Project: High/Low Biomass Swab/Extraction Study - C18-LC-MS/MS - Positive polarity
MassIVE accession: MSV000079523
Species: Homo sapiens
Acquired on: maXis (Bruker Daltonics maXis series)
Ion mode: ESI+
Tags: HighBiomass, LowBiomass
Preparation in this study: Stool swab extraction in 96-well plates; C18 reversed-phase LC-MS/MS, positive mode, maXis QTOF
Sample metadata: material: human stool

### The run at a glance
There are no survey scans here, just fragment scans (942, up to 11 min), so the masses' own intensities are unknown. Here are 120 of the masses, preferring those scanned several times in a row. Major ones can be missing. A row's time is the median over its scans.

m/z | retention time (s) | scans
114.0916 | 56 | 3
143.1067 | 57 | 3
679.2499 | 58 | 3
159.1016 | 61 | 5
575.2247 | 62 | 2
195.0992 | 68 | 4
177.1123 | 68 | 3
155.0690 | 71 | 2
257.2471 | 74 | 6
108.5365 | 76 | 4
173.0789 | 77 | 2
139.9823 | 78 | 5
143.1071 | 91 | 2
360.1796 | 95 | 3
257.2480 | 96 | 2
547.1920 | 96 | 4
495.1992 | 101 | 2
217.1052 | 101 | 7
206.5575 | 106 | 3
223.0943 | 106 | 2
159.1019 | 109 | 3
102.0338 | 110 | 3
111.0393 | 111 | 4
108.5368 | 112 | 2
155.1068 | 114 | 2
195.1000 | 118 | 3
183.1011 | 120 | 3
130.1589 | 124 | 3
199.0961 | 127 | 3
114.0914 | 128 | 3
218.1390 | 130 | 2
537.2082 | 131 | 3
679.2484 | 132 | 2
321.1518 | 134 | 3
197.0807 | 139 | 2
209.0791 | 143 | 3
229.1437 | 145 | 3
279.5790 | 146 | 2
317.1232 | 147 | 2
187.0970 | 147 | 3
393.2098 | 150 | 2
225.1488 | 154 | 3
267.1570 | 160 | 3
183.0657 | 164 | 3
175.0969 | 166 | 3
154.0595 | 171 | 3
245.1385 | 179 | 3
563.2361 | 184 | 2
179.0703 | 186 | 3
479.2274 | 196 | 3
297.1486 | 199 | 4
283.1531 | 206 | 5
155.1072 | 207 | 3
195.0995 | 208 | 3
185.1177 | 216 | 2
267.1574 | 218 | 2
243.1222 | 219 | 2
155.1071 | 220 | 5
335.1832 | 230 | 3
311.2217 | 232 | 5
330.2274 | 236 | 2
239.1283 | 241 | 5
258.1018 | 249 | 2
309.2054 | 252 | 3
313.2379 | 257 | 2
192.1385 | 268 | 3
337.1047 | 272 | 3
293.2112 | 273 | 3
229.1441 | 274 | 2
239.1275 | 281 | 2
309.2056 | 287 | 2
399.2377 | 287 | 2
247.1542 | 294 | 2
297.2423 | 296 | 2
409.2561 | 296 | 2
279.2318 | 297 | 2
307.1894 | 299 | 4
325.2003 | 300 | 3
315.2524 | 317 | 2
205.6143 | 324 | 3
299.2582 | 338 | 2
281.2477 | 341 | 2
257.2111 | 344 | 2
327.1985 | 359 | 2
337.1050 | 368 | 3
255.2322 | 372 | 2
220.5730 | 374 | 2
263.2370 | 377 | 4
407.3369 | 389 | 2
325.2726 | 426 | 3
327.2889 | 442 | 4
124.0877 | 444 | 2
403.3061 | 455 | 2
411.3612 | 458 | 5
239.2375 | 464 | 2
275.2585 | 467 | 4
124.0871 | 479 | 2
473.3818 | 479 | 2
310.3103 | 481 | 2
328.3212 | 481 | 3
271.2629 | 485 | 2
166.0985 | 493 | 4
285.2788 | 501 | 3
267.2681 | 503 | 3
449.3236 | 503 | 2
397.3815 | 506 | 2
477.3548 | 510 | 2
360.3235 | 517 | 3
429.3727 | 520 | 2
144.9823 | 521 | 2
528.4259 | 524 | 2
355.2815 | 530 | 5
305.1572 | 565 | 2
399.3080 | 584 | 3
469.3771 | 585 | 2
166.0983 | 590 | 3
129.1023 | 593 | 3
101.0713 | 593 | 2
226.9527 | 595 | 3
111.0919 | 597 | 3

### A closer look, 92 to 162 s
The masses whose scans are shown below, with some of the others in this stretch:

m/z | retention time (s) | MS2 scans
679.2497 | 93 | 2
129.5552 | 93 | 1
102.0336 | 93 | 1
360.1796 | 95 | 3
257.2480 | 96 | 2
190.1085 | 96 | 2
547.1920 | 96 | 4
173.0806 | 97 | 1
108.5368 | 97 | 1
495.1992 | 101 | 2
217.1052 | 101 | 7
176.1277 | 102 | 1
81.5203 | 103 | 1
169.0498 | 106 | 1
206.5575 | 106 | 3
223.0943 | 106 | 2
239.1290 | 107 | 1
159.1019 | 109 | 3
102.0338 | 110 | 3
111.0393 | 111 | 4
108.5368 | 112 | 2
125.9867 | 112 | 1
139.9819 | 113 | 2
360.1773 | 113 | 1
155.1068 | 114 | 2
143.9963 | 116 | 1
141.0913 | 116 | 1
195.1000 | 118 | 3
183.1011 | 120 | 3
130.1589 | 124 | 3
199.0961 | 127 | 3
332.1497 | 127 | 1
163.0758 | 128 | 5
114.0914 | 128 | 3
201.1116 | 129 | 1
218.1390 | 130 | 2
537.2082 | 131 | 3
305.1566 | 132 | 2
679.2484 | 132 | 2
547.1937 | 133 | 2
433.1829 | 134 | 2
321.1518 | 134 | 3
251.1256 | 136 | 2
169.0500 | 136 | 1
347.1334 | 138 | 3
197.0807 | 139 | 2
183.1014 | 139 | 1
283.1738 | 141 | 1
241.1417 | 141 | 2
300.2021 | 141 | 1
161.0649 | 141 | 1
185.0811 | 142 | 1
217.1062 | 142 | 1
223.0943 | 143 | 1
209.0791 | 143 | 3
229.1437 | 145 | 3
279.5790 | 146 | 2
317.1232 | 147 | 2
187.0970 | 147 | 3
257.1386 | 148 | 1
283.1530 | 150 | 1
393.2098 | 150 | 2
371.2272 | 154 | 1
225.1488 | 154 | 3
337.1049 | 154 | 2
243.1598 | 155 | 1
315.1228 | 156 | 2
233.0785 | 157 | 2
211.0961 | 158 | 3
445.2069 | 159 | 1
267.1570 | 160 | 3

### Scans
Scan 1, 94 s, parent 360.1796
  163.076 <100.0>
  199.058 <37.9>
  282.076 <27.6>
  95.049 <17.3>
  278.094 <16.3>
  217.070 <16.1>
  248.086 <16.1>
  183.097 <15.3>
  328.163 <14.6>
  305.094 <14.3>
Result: Composition C20H26NO5+; not identified further. A better scan would help confirm this. Much of the strong signal is not assigned to this ion.

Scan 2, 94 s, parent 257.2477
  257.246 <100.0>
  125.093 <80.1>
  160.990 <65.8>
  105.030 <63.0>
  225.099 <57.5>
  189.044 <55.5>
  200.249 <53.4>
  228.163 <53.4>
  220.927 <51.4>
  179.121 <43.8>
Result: Best ion formula, uncertain: C16H33O2+. A better scan would help confirm this. Much of the strong signal is not assigned to this ion.

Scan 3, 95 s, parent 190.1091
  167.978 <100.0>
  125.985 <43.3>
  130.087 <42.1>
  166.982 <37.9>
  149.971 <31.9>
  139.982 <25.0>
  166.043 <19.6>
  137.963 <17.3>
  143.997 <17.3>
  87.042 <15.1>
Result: Best ion formula, uncertain: C8H16NO4+. A better scan would help confirm this. Much of the strong signal is not assigned to this ion.

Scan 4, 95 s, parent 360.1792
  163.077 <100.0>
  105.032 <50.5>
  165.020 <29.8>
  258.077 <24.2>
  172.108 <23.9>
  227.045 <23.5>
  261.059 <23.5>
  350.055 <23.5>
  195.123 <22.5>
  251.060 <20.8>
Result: Best ion formula, uncertain: C20H26NO5+. A better scan would help confirm this. Much of the strong signal is not assigned to this ion.

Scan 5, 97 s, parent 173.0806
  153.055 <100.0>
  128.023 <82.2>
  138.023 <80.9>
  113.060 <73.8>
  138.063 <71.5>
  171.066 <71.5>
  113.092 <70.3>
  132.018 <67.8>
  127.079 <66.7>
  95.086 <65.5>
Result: Best ion formula, uncertain: C8H13O4+. Much of the strong signal is not assigned to this ion.

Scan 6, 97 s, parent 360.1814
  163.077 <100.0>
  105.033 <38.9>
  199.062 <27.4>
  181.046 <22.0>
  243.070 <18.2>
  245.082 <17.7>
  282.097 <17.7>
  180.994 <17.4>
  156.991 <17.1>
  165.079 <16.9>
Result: Best ion formula, uncertain: C20H26NO5+. Much of the strong signal is not assigned to this ion.

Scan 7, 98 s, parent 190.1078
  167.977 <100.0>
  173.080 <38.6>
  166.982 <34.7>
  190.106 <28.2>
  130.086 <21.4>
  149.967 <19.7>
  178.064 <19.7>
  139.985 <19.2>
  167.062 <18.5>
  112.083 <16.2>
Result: Best ion formula, uncertain: C8H16NO4+. Much of the strong signal is not assigned to this ion.

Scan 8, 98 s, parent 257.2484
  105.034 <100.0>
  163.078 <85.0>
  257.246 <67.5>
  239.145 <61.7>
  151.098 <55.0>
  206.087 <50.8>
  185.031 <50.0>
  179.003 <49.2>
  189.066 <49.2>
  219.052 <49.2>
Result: Best ion formula, uncertain: C16H33O2+. A better scan would help confirm this. Much of the strong signal is not assigned to this ion.

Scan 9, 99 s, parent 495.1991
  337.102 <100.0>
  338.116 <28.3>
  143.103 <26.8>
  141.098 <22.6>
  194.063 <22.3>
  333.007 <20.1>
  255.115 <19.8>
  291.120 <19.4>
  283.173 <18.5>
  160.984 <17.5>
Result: Formula: undetermined. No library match.

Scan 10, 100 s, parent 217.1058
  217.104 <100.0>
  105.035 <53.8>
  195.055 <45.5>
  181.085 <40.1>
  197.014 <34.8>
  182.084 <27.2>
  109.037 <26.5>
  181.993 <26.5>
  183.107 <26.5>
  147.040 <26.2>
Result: Neutral losses: 2 H2O to 181.085. Formula: undetermined. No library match.

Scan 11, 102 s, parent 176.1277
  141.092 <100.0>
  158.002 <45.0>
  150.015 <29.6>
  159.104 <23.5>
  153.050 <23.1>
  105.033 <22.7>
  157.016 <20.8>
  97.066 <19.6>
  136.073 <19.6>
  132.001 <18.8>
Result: Best ion formula, uncertain: C8H18NO3+. Much of the strong signal is not assigned to this ion.

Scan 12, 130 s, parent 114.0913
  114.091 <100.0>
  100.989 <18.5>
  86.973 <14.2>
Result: Composition C6H12NO+; not identified further. A better scan would help confirm this.

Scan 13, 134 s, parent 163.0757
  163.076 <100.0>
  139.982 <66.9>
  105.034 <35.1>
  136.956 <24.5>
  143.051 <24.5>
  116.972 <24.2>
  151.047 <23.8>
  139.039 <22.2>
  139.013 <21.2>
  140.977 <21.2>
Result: Best ion formula, uncertain: C10H11O2+. Much of the strong signal is not assigned to this ion.

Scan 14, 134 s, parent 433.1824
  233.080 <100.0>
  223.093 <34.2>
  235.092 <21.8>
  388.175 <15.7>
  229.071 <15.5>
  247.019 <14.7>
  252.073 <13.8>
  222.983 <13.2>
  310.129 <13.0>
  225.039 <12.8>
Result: Candidate ion formulas, none certain: C18H29N2O10+, score 0.22. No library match.

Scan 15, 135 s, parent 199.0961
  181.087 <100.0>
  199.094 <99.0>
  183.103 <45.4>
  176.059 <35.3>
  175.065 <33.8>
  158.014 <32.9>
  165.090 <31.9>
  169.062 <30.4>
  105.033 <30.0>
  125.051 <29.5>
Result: Formula: undetermined. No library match.

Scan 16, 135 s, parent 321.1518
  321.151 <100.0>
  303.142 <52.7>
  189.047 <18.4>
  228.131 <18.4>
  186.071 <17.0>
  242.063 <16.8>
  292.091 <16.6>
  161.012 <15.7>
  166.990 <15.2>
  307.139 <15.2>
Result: Neutral losses: H2O to 303.142. Formula: undetermined. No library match.

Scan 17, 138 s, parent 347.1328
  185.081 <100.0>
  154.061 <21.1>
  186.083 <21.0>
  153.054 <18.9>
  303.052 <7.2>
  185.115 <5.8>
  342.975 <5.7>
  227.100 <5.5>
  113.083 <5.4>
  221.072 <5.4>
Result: C15H23O9+; most likely C15H22O9 as [M+H]+. No structure assigned. A better scan would help confirm this.
Fragment ions:
  185.081 C9H13O4+
  153.054 C8H9O3+

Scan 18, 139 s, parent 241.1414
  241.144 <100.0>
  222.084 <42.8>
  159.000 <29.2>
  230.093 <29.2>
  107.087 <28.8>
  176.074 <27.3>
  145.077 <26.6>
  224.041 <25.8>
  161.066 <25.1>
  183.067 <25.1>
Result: Best ion formula, uncertain: C13H21O4+. The call may need more than this one scan. Much of the strong signal is not assigned to this ion.

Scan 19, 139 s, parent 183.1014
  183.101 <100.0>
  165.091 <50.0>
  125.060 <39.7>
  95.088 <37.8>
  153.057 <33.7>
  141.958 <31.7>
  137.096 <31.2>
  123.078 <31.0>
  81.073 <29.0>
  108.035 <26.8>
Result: Composition C10H15O3+; not identified further. Much of the strong signal is not assigned to this ion.

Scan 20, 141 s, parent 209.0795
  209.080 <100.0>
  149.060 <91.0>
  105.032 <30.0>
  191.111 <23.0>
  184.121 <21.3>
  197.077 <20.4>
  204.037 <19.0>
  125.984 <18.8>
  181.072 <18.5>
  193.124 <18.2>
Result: Best ion formula, uncertain: C9H14NaO4+. A better scan would help confirm this.

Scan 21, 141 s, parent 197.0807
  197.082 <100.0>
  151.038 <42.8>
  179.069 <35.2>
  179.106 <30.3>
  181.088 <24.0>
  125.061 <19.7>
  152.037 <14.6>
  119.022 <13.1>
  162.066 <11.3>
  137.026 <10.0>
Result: C10H13O4+; most likely C10H12O4 as [M+H]+. No structure assigned.

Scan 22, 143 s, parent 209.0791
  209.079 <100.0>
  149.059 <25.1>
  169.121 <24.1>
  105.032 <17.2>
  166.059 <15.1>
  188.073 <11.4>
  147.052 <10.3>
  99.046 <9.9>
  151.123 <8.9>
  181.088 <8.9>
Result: Best ion formula, uncertain: C9H14NaO4+. A better scan would help confirm this.

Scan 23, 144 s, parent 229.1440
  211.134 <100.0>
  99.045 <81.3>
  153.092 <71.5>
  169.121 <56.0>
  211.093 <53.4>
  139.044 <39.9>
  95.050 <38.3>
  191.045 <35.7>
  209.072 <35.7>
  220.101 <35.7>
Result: Best ion formula, uncertain: C12H21O4+.

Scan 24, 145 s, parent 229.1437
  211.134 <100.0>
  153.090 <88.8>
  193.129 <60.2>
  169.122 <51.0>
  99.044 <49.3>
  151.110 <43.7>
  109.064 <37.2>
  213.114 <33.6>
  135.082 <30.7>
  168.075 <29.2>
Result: Best ion formula, uncertain: C12H21O4+. Much of the strong signal is not assigned to this ion.

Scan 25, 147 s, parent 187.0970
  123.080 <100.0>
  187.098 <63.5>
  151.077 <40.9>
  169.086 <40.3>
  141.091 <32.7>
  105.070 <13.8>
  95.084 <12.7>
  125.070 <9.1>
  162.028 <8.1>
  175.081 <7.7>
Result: C9H15O4+; most likely C9H14O4 as [M+H]+. No structure assigned.
Fragment ions:
  187.098 C9H15O4+ (precursor)
  169.086 C9H13O3+ (H2O lost)
  151.077 C9H11O2+ (2 H2O lost)
  141.091 C8H13O2+ (CH2O2 lost)
  123.080 C8H11O+ (CH2O2 + H2O lost)
  105.070 C8H9+

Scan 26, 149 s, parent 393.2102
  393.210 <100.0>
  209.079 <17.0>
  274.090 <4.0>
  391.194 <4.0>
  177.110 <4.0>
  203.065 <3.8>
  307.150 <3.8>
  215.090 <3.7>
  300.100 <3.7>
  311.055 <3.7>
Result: Best ion formula, uncertain: C16H34NaO9+. This ion alone may not settle the call.

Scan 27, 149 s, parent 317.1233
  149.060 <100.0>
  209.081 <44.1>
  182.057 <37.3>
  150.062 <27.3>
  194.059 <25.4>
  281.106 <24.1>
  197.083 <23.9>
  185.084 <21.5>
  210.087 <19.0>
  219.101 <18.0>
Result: Best ion formula, uncertain: C14H21O8+. The call may need more than this one scan.

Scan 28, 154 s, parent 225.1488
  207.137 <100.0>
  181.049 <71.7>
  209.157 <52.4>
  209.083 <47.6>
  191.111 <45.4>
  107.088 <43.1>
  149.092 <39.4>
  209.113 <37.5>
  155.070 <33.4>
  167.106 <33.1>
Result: Composition C13H21O3+; not identified further. Much of the strong signal is not assigned to this ion.

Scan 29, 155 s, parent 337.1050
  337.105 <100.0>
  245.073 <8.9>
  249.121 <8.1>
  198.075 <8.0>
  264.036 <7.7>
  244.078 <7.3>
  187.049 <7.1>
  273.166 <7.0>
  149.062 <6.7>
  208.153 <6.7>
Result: Best ion formula, uncertain: C18H18NaO5+. This ion alone may not settle the call.

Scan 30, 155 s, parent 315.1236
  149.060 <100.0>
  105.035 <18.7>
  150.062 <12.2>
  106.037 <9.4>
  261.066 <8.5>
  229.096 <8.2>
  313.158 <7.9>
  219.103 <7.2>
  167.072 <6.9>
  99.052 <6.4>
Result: C18H19O5+; most likely C18H18O5 as [M+H]+. No structure assigned.
Fragment ions:
  219.103 C13H15O3+ (C5H4O2 lost)
  149.060 C9H9O2+
  105.035 C7H5O+
Chance of each structure for C18H18O5 [M+H]+:
  Diethylene glycol dibenzoate, O=C(OCCOCCOC(=O)c1ccccc1)c1ccccc1, p=41%
  COc1ccc2c(c1)OC1c3cc(OC)c(OC)cc3OCC21, p=4%
  not listed, p=55%

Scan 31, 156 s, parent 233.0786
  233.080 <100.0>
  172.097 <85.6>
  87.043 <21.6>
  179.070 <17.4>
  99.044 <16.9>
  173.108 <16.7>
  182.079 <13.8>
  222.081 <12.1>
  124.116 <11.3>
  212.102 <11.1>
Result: Best ion formula, uncertain: C11H14NaO4+. This ion alone may not settle the call.

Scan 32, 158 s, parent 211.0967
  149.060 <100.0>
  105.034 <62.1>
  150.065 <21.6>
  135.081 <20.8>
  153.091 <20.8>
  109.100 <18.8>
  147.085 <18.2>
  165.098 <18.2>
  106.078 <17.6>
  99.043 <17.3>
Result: Candidate ion formulas, none certain: C11H15O4+, score 0.65. If right, neutral C11H14O4, [M+H]+. Assuming C11H15O4+: assigned product ions: 153.091 C9H13O2+, 149.060 C9H9O2+, 135.081 C9H11O+, 105.034 C7H5O+, 99.043 C5H7O2+. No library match.

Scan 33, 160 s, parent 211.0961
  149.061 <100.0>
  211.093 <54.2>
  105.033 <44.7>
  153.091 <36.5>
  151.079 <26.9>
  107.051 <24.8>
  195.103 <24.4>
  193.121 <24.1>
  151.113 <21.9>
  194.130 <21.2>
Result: Candidate ion formulas, none certain: C11H15O4+, score 0.54. If right, neutral C11H14O4, [M+H]+. Assuming C11H15O4+: assigned ions: 153.091 C9H13O2+, 149.061 C9H9O2+, 105.033 C7H5O+. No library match.

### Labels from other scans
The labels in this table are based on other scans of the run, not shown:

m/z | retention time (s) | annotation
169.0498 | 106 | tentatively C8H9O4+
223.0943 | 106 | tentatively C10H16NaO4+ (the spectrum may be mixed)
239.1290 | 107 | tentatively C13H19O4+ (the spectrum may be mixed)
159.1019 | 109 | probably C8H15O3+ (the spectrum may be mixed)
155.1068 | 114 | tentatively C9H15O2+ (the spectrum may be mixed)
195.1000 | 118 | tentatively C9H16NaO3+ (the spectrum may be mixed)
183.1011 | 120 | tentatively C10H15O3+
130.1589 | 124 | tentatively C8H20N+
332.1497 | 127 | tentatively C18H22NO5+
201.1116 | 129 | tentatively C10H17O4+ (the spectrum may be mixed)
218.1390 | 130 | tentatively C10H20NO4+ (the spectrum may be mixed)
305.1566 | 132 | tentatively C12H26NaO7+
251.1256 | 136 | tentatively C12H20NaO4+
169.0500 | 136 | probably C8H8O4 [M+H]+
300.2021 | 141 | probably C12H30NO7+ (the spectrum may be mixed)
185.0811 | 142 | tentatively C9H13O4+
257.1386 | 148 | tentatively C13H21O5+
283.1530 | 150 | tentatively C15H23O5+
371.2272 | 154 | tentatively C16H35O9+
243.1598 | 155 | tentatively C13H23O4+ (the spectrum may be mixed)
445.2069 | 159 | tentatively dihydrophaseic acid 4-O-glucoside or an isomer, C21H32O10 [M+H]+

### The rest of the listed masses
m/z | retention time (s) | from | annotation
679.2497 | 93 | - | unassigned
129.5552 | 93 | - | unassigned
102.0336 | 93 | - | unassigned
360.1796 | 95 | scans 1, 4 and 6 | probably C20H26NO5+ (the spectrum may be mixed)
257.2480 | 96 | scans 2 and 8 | tentatively C16H33O2+ (the spectrum may be mixed)
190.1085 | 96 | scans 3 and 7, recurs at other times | tentatively C8H16NO4+ (the spectrum may be mixed) (perhaps background, or a peak's tail)
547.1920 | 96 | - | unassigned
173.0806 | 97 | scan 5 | tentatively C8H13O4+ (the spectrum may be mixed)
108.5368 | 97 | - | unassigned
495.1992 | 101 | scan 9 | unassigned
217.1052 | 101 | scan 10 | unassigned
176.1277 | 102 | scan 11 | tentatively C8H18NO3+ (the spectrum may be mixed)
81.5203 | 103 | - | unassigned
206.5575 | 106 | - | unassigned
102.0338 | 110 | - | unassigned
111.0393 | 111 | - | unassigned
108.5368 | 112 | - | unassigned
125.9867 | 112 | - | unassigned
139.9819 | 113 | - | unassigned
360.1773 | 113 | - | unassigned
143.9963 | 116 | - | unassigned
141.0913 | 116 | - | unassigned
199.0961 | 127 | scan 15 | unassigned
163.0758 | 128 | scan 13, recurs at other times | tentatively C10H11O2+ (the spectrum may be mixed) (perhaps background, or a peak's tail)
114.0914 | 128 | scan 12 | probably C6H12NO+
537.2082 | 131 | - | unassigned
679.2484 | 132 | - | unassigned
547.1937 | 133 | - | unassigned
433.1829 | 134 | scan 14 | unassigned
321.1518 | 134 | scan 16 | unassigned
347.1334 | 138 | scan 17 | probably C15H22O9 [M+H]+
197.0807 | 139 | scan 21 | probably C10H12O4 [M+H]+
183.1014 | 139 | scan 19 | probably C10H15O3+ (the spectrum may be mixed)
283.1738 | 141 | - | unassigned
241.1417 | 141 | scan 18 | tentatively C13H21O4+ (the spectrum may be mixed)
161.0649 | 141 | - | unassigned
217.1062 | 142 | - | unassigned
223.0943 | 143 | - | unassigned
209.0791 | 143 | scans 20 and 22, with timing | probably [M+Na]+ of the molecule that gives 187.0970 (C9H14O4)
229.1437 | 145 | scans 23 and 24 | tentatively C12H21O4+
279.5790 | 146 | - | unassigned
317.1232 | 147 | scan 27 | tentatively C14H21O8+
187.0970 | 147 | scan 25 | probably C9H14O4 [M+H]+
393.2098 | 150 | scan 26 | tentatively C16H34NaO9+
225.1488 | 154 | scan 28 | probably C13H21O3+ (the spectrum may be mixed)
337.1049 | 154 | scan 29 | tentatively C18H18NaO5+
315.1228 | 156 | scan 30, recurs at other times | probably C18H18O5 [M+H]+ (perhaps background, or a peak's tail)
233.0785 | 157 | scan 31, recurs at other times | tentatively C11H14NaO4+ (perhaps background, or a peak's tail)
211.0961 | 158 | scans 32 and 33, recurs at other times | unassigned (perhaps background, or a peak's tail)
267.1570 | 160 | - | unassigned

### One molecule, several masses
- At 147 s, 2 masses probably come from one molecule, C9H14O4: 187.0970 [M+H]+ and 209.0791 [M+Na]+.